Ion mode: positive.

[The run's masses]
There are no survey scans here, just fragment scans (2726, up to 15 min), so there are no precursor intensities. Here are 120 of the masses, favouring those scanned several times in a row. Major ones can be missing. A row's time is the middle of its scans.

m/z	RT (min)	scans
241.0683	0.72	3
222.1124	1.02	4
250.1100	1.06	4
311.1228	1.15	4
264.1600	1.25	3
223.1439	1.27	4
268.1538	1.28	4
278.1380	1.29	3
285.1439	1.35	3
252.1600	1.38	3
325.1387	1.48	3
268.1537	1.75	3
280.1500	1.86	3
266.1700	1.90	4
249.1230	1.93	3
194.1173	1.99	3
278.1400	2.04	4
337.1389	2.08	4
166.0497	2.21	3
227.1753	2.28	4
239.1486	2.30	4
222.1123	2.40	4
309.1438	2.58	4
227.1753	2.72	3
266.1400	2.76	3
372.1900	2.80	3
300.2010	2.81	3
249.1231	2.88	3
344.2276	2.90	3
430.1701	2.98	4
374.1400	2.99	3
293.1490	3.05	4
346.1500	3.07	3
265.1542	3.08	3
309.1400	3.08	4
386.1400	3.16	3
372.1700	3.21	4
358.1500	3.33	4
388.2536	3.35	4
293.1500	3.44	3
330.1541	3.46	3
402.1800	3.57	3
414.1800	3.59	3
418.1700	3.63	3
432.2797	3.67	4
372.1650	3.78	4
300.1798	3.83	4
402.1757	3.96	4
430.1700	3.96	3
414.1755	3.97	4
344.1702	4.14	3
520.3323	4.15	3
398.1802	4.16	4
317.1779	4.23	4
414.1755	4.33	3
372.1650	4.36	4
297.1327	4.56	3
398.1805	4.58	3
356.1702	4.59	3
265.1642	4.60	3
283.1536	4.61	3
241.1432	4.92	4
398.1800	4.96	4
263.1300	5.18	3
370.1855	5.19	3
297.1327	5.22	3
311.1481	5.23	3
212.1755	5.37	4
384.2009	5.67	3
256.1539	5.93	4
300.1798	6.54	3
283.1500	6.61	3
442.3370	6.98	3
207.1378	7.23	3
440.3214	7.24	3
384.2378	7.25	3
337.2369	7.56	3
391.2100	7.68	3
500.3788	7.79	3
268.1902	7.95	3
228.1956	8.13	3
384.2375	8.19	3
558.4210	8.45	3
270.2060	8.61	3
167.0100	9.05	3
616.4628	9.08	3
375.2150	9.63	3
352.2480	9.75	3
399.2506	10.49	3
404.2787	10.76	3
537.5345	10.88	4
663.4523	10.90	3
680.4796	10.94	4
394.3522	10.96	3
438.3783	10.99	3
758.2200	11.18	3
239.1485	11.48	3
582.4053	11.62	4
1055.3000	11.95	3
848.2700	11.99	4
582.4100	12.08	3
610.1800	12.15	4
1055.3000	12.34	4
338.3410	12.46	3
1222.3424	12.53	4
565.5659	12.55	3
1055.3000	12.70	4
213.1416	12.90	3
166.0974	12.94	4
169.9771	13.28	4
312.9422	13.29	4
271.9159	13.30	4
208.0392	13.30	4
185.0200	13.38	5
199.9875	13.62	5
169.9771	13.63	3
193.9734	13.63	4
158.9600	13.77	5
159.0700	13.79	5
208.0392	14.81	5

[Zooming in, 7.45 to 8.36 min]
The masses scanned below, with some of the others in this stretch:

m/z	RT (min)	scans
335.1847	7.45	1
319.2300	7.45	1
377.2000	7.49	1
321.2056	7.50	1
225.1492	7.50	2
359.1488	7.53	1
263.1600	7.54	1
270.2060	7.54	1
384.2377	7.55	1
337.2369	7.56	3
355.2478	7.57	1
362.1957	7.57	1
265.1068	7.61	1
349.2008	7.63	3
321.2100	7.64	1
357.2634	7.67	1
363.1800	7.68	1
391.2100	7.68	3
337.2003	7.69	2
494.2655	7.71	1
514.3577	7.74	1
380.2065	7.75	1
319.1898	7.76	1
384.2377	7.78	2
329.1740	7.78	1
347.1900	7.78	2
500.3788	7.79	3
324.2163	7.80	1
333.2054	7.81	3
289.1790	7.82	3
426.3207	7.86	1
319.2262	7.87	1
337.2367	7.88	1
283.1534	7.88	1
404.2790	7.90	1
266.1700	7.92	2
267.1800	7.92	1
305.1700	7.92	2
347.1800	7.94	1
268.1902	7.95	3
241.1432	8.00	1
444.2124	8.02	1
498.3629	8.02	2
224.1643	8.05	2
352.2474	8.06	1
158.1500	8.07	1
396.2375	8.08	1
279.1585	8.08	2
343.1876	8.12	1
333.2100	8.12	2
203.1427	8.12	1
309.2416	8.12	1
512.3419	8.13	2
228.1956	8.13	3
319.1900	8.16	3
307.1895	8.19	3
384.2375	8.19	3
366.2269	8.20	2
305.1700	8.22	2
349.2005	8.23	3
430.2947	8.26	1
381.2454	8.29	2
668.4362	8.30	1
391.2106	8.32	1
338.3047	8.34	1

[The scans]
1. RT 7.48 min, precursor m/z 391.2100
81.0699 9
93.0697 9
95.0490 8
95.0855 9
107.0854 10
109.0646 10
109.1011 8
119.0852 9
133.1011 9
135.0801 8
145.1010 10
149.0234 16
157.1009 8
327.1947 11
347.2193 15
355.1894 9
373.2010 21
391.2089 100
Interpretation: Tentative composition C22H31O6+.
Assigned peaks: 81.0699: C6H9+; 93.0697: C7H9+; 95.0490: C6H7O+; 95.0855: C7H11+; 107.0854: C8H11+; 109.0646: C7H9O+; 109.1011: C8H13+; 119.0852: C9H11+; 149.0234: C8H5O3+; 157.1009: C12H13+; 327.1947: C21H27O3+ (loss of CH2O2 + H2O); 355.1894: C22H27O4+ (loss of 2 H2O); 373.2010: C22H29O5+ (loss of H2O); 391.2089: C22H31O6+ (precursor)

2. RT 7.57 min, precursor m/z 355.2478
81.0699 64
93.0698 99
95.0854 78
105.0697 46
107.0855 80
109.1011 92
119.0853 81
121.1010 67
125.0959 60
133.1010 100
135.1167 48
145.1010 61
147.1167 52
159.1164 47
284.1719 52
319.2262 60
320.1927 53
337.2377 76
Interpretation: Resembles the [M+H-H2O]+ spectrum of FA 18:2;O3 (m/z 311.2217); the precursor differs by +C2H4O. (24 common, 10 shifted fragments) That gives C20H35O5+. Treat the relationship as a lead only.
Assigned peaks: 81.0699: C6H9+; 93.0698: C7H9+; 95.0854: C7H11+; 105.0697: C8H9+; 107.0855: C8H11+; 109.1011: C8H13+; 119.0853: C9H11+; 125.0959: C8H13O+; 135.1167: C10H15+; 147.1167: C11H15+; 319.2262: C20H31O3+ (loss of 2 H2O); 337.2377: C20H33O4+ (loss of H2O)

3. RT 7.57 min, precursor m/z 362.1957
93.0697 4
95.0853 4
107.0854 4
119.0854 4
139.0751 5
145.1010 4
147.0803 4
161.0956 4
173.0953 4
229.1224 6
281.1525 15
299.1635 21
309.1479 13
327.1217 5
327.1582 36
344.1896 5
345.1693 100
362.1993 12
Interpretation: Likely formula C20H24O5 ([M+NH4]+, ion C20H28NO5+).
Assigned peaks: 95.0853: C7H11+; 139.0751: C8H11O2+; 161.0956: C11H13O+; 229.1224: C15H17O2+; 281.1525: C19H21O2+; 299.1635: C19H23O3+ (loss of CH5NO2); 309.1479: C20H21O3+ (loss of 2 H2O + NH3); 327.1582: C20H23O4+ (loss of H2O + NH3); 345.1693: C20H25O5+ (loss of NH3); 362.1993: C20H28NO5+ (precursor)

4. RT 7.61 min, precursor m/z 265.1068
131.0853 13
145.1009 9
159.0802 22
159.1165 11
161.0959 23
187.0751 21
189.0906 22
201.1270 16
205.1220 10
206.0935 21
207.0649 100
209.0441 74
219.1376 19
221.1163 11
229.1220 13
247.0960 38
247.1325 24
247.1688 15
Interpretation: Composition C14H17O5+; not identified further.
Assigned peaks: 131.0853: C10H11+; 159.0802: C11H11O+; 161.0959: C11H13O+; 187.0751: C12H11O2+ (loss of C2H6O3); 189.0906: C12H13O2+ (loss of C2H4O3); 206.0935: C12H14O3+•; 207.0649: C11H11O4+ (loss of C3H6O); 209.0441: C10H9O5+ (loss of C4H8); 221.1163: C13H17O3+ (loss of CO2); 247.0960: C14H15O4+ (loss of H2O)

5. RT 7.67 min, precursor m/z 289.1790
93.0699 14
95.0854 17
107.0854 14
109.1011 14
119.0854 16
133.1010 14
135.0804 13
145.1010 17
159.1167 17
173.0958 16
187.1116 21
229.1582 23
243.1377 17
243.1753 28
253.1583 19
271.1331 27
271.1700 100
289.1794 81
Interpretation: Composition C18H25O3+; not identified further.
Chance of each structure for C18H26O4 [M+H-H2O]+: CCC(O)C=CC1C(=O)C=CC1CC=CCCCCC(=O)O, p=0.07; CCC=CCC1=C(C=CC(O)CCCCC(=O)O)CCC1=O, p=0.03; something else, p=0.90
Assigned peaks: 93.0699: C7H9+; 95.0854: C7H11+; 107.0854: C8H11+; 109.1011: C8H13+; 119.0854: C9H11+; 173.0958: C12H13O+; 187.1116: C13H15O+; 229.1582: C16H21O+ (loss of C2H4O2); 243.1377: C16H19O2+ (loss of C2H6O); 253.1583: C18H21O+ (loss of 2 H2O); 289.1794: C18H25O3+ (precursor)

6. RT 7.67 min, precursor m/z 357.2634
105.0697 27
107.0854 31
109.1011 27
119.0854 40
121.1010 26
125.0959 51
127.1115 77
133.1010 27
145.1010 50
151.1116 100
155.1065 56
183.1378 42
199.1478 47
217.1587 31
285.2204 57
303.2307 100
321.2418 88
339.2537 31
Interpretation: Likely formula C20H36O5 ([M+H]+, ion C20H37O5+).
Assigned peaks: 105.0697: C8H9+; 107.0854: C8H11+; 109.1011: C8H13+; 119.0854: C9H11+; 125.0959: C8H13O+; 127.1115: C8H15O+; 151.1116: C10H15O+; 155.1065: C9H15O2+; 183.1378: C11H19O2+; 285.2204: C20H29O+; 303.2307: C20H31O2+ (loss of 3 H2O); 321.2418: C20H33O3+ (loss of 2 H2O)

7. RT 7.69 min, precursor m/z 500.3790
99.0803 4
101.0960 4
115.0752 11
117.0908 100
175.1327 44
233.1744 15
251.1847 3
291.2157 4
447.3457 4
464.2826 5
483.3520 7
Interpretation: [M+NH4]+ of C24H50O9, probably PPG (8), CC(O)COC(C)COC(C)COC(C)COC(C)COC(C)COC(C)COC(C)CO. Likely class: Organooxygen compounds.
Chance of each structure for C24H50O9 [M+NH4]+: PPG (8), CC(O)COC(C)COC(C)COC(C)COC(C)COC(C)COC(C)COC(C)CO, p=0.77; OCCCOCCCOCCCOCCCOCCCOCCCOCCCOCCCO, p=0.05; CC(O)COC(C)COC(C)COC(C)COCC(C)OCC(C)OCC(C)OCC(C)O, p=0.04; something else, p=0.14
Assigned peaks: 99.0803: C6H11O+; 115.0752: C6H11O2+; 117.0908: C6H13O2+; 175.1327: C9H19O3+; 233.1744: C12H25O4+; 483.3520: C24H51O9+ (loss of NH3)

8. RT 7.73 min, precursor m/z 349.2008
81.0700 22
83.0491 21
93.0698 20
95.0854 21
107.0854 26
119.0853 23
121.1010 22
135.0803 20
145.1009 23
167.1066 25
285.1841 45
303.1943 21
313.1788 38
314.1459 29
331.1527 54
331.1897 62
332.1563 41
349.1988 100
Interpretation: Likely formula C20H28O5 ([M+H]+, ion C20H29O5+).
Assigned peaks: 81.0700: C6H9+; 83.0491: C5H7O+; 93.0698: C7H9+; 95.0854: C7H11+; 107.0854: C8H11+; 119.0853: C9H11+; 167.1066: C10H15O2+; 285.1841: C19H25O2+ (loss of CH2O2 + H2O); 303.1943: C19H27O3+ (loss of CH2O2); 313.1788: C20H25O3+ (loss of 2 H2O); 331.1897: C20H27O4+ (loss of H2O); 349.1988: C20H29O5+ (precursor)

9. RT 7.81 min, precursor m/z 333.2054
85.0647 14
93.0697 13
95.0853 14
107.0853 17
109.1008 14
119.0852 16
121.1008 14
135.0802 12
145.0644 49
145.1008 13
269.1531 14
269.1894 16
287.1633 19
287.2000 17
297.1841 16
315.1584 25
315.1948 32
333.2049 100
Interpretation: Likely formula C20H28O4 ([M+H]+, ion C20H29O4+).
Assigned peaks: 85.0647: C5H9O+; 93.0697: C7H9+; 95.0853: C7H11+; 107.0853: C8H11+; 109.1008: C8H13+; 119.0852: C9H11+; 145.0644: C10H9O+; 269.1531: C18H21O2+; 269.1894: C19H25O+ (loss of CH2O2 + H2O); 287.1633: C18H23O3+ (loss of C2H6O); 287.2000: C19H27O2+ (loss of CH2O2); 297.1841: C20H25O2+ (loss of 2 H2O); 315.1948: C20H27O3+ (loss of H2O); 333.2049: C20H29O4+ (precursor)

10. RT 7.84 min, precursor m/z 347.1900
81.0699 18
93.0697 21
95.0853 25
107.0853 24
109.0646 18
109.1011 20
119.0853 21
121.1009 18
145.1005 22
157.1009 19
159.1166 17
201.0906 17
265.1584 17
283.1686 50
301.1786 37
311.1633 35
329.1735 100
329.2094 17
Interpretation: Reads as calcium adduct ion (CaC16H34NO2Cl+).

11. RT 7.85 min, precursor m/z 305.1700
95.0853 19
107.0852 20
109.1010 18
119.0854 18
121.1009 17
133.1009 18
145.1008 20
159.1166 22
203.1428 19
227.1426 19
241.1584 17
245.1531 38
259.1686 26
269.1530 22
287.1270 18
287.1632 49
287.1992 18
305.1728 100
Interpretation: Small ions: 119.0854 C9H11+, 109.1010 C8H13+, 107.0852 C8H11+, 95.0853 C7H11+.

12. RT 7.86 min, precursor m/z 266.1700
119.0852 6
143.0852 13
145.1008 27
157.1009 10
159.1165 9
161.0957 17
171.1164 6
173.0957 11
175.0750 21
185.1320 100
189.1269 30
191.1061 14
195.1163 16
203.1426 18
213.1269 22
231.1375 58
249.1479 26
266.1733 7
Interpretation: Small ions: 119.0852 C9H11+.

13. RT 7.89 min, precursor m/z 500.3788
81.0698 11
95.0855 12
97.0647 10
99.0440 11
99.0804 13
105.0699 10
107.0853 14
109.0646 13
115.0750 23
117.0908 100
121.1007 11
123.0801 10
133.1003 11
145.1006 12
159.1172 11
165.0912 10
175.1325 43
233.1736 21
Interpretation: [M+NH4]+ of C24H50O9; probably PPG (8), CC(O)COC(C)COC(C)COC(C)COC(C)COC(C)COC(C)COC(C)CO or a near isomer.
Chance of each structure for C24H50O9 [M+NH4]+: PPG (8), CC(O)COC(C)COC(C)COC(C)COC(C)COC(C)COC(C)COC(C)CO, p=0.21; something else, p=0.79
Assigned peaks: 81.0698: C6H9+; 95.0855: C7H11+; 97.0647: C6H9O+; 99.0440: C5H7O2+; 99.0804: C6H11O+; 105.0699: C8H9+; 107.0853: C8H11+; 109.0646: C7H9O+; 115.0750: C6H11O2+; 117.0908: C6H13O2+; 165.0912: C10H13O2+; 175.1325: C9H19O3+; 233.1736: C12H25O4+

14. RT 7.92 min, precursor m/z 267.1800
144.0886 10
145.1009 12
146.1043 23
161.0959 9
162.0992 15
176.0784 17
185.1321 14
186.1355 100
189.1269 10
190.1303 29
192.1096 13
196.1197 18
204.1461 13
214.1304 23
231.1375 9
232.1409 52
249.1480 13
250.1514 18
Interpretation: Not annotated.

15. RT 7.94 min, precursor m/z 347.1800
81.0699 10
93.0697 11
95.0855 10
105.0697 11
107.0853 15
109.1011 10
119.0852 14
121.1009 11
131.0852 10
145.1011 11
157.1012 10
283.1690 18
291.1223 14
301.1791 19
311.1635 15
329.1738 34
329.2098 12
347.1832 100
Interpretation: Small ions: 157.1012 C12H13+, 131.0852 C10H11+, 119.0852 C9H11+, 109.1011 C8H13+, 107.0853 C8H11+, 105.0697 C8H9+, 95.0855 C7H11+, 93.0697 C7H9+, 81.0699 C6H9+.

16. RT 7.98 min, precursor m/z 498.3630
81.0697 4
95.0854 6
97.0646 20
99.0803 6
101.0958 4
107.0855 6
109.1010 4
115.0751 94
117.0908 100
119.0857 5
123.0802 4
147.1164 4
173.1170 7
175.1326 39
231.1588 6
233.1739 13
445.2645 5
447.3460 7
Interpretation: Likely formula C24H48O9 ([M+NH4]+, ion C24H52NO9+).
Assigned peaks: 81.0697: C6H9+; 95.0854: C7H11+; 97.0646: C6H9O+; 99.0803: C6H11O+; 101.0958: C6H13O+; 107.0855: C8H11+; 109.1010: C8H13+; 115.0751: C6H11O2+; 117.0908: C6H13O2+; 119.0857: C9H11+; 147.1164: C11H15+; 173.1170: C9H17O3+; 175.1326: C9H19O3+; 231.1588: C12H23O4+; 233.1739: C12H25O4+

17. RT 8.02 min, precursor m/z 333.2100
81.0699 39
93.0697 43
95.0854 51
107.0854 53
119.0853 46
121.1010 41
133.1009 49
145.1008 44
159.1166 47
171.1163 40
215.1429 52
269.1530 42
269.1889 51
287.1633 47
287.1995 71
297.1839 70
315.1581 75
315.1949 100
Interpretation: Small ions: 171.1163 C13H15+, 119.0853 C9H11+, 107.0854 C8H11+, 95.0854 C7H11+, 93.0697 C7H9+, 81.0699 C6H9+.

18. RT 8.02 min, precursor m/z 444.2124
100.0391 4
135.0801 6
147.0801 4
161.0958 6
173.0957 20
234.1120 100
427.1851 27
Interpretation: Composition C23H30N3O6+; not identified further.
Assigned peaks: 161.0958: C11H13O+; 173.0957: C12H13O+; 234.1120: C13H16NO3+; 427.1851: C23H27N2O6+ (loss of NH3)

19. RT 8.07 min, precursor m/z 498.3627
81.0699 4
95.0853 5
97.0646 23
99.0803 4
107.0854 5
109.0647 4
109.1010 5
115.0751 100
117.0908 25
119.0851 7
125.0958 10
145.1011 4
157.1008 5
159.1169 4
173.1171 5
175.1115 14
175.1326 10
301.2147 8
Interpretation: Likely formula C24H48O9 ([M+NH4]+, ion C24H52NO9+).
Assigned peaks: 95.0853: C7H11+; 97.0646: C6H9O+; 99.0803: C6H11O+; 107.0854: C8H11+; 109.1010: C8H13+; 115.0751: C6H11O2+; 117.0908: C6H13O2+; 119.0851: C9H11+; 125.0958: C8H13O+; 157.1008: C12H13+; 173.1171: C9H17O3+; 175.1115: C12H15O+; 175.1326: C9H19O3+

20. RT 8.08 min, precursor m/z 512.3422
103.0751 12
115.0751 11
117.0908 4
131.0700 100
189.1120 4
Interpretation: Tentative composition C24H50NO10+.
Assigned peaks: 103.0751: C5H11O2+; 115.0751: C6H11O2+; 131.0700: C6H11O3+

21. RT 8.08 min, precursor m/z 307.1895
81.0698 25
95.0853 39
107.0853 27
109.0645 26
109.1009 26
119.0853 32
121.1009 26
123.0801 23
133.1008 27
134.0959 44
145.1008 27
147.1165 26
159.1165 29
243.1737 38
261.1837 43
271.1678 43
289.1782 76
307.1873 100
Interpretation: Mass differences fit H2O to 289.1782, 2 H2O to 271.1678, CH2O2 to 261.1837, CH2O2 + H2O to 243.1737. Small ions: 147.1165 C11H15+, 134.0959 C9H12N+, 119.0853 C9H11+, 109.1009 C8H13+, 109.0645 C7H9O+, 107.0853 C8H11+, 95.0853 C7H11+, 81.0698 C6H9+.

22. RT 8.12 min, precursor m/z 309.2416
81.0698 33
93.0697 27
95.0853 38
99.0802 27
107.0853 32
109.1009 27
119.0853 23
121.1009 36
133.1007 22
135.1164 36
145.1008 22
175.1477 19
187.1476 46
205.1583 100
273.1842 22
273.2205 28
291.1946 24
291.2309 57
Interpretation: Composition C19H33O3+; not identified further.
Assigned peaks: 81.0698: C6H9+; 93.0697: C7H9+; 95.0853: C7H11+; 99.0802: C6H11O+; 107.0853: C8H11+; 109.1009: C8H13+; 119.0853: C9H11+; 135.1164: C10H15+; 175.1477: C13H19+; 205.1583: C14H21O+; 273.2205: C19H29O+ (loss of 2 H2O); 291.2309: C19H31O2+ (loss of H2O)

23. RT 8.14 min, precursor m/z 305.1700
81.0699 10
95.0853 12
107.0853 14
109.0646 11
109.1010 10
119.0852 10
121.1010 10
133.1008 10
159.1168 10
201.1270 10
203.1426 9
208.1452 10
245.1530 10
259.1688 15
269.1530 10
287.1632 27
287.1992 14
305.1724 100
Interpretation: Small ions: 109.1010 C8H13+, 109.0646 C7H9O+, 107.0853 C8H11+, 95.0853 C7H11+, 81.0699 C6H9+.

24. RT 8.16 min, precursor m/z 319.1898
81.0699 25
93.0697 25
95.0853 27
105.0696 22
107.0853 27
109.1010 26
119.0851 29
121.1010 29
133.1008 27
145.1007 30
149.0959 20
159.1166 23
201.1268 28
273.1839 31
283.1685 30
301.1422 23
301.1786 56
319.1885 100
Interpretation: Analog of 3,8,12,16-tetramethyl-7,18-dioxatricyclo[13.3.0.06,8]octadeca-2,11,15-trien-17-one (CC1=CCCC2(C)OC2CCC(C)=CC2OC(=O)C(C)=C2CC1); mass difference +1.9793, +O -CH2. (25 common, 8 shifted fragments) Ion C19H27O4+, neutral C19H26O4. The formula is firmer than the structure.
Assigned peaks: 81.0699: C6H9+; 93.0697: C7H9+; 95.0853: C7H11+; 105.0696: C8H9+; 107.0853: C8H11+; 109.1010: C8H13+; 119.0851: C9H11+; 149.0959: C10H13O+; 201.1268: C14H17O+; 273.1839: C18H25O2+ (loss of CH2O2); 283.1685: C19H23O2+ (loss of 2 H2O); 301.1786: C19H25O3+ (loss of H2O); 319.1885: C19H27O4+ (precursor)

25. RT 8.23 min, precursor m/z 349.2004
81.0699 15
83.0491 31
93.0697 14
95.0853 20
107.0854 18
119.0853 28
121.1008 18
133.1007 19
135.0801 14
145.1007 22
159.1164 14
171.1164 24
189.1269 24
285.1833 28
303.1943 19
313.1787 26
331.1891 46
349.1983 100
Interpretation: Likely formula C20H28O5 ([M+H]+, ion C20H29O5+).
Assigned peaks: 81.0699: C6H9+; 83.0491: C5H7O+; 93.0697: C7H9+; 95.0853: C7H11+; 107.0854: C8H11+; 119.0853: C9H11+; 171.1164: C13H15+; 189.1269: C13H17O+; 303.1943: C19H27O3+ (loss of CH2O2); 313.1787: C20H25O3+ (loss of 2 H2O); 331.1891: C20H27O4+ (loss of H2O); 349.1983: C20H29O5+ (precursor)

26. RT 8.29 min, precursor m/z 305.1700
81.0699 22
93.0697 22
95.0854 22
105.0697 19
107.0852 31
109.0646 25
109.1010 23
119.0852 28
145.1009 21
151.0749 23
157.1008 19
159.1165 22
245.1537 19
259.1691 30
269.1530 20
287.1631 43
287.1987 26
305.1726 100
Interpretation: Small ions: 119.0852 C9H11+, 109.1010 C8H13+, 109.0646 C7H9O+, 107.0852 C8H11+, 105.0697 C8H9+, 95.0854 C7H11+, 93.0697 C7H9+, 81.0699 C6H9+.

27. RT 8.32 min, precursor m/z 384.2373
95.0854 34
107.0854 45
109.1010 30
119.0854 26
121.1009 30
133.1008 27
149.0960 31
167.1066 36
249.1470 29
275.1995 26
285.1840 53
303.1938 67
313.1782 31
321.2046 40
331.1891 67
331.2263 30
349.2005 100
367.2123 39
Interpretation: Likely formula C20H30O6 ([M+NH4]+, ion C20H34NO6+).
Assigned peaks: 95.0854: C7H11+; 107.0854: C8H11+; 109.1010: C8H13+; 119.0854: C9H11+; 149.0960: C10H13O+; 167.1066: C10H15O2+; 275.1995: C18H27O2+; 285.1840: C19H25O2+; 303.1938: C19H27O3+; 313.1782: C20H25O3+; 321.2046: C19H29O4+ (loss of CH5NO2); 331.1891: C20H27O4+ (loss of 2 H2O + NH3); 349.2005: C20H29O5+ (loss of H2O + NH3)

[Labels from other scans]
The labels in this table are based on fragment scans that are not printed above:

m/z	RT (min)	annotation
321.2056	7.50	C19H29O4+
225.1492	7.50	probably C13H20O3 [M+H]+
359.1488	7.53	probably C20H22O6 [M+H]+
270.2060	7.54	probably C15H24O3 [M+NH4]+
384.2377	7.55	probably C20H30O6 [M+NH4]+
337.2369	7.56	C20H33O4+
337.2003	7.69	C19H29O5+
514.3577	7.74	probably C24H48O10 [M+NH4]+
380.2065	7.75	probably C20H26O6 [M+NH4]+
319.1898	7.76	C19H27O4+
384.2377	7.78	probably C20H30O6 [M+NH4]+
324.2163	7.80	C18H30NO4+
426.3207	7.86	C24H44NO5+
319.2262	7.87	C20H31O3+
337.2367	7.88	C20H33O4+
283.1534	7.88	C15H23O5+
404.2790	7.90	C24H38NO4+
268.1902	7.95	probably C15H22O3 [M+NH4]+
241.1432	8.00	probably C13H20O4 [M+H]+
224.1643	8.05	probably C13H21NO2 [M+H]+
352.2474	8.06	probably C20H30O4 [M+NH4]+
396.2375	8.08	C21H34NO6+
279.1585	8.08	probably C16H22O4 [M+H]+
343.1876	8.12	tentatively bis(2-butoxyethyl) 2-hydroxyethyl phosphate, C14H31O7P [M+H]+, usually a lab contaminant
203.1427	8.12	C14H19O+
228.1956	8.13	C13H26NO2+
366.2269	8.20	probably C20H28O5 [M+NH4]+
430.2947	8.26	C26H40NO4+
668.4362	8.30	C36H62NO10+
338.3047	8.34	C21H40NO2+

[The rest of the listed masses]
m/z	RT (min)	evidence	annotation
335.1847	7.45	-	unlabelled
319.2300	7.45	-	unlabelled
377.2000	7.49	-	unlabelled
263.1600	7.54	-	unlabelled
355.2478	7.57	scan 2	C20H35O5+
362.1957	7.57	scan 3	probably C20H24O5 [M+NH4]+
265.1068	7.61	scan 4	C14H17O5+
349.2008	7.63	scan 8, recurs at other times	probably C20H28O5 [M+H]+ (perhaps background, or a peak's tail)
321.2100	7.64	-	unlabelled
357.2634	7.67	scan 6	probably C20H36O5 [M+H]+
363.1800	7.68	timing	probably [M+H]+ of the molecule that gives 380.2065 (C20H26O6)
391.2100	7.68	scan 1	tentatively C22H31O6+
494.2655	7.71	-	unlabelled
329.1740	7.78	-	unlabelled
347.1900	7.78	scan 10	probably a calcium adduct ion
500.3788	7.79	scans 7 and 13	likely PPG (8), C24H50O9 [M+NH4]+, usually a lab contaminant
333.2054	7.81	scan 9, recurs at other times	probably C20H28O4 [M+H]+ (perhaps background, or a peak's tail)
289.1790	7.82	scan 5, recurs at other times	C18H25O3+ (perhaps background, or a peak's tail)
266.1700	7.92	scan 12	unlabelled
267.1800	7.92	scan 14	unlabelled
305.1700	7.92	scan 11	unlabelled
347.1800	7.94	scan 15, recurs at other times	unlabelled (perhaps background, or a peak's tail)
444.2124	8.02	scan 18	C23H30N3O6+
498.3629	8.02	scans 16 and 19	probably C24H48O9 [M+NH4]+
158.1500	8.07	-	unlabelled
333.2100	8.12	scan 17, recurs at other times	unlabelled (perhaps background, or a peak's tail)
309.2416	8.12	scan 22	C19H33O3+
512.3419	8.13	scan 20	tentatively C24H50NO10+
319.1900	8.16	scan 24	C19H27O4+
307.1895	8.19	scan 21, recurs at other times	unlabelled (perhaps background, or a peak's tail)
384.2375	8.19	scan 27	probably C20H30O6 [M+NH4]+
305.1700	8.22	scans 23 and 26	unlabelled
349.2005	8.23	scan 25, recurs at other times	probably C20H28O5 [M+H]+ (perhaps background, or a peak's tail)
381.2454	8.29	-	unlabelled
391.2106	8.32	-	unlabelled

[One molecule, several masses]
- At 7.75 min, 2 masses probably come from one molecule, C20H26O6: 380.2065 [M+NH4]+ and 363.1800 [M+H]+.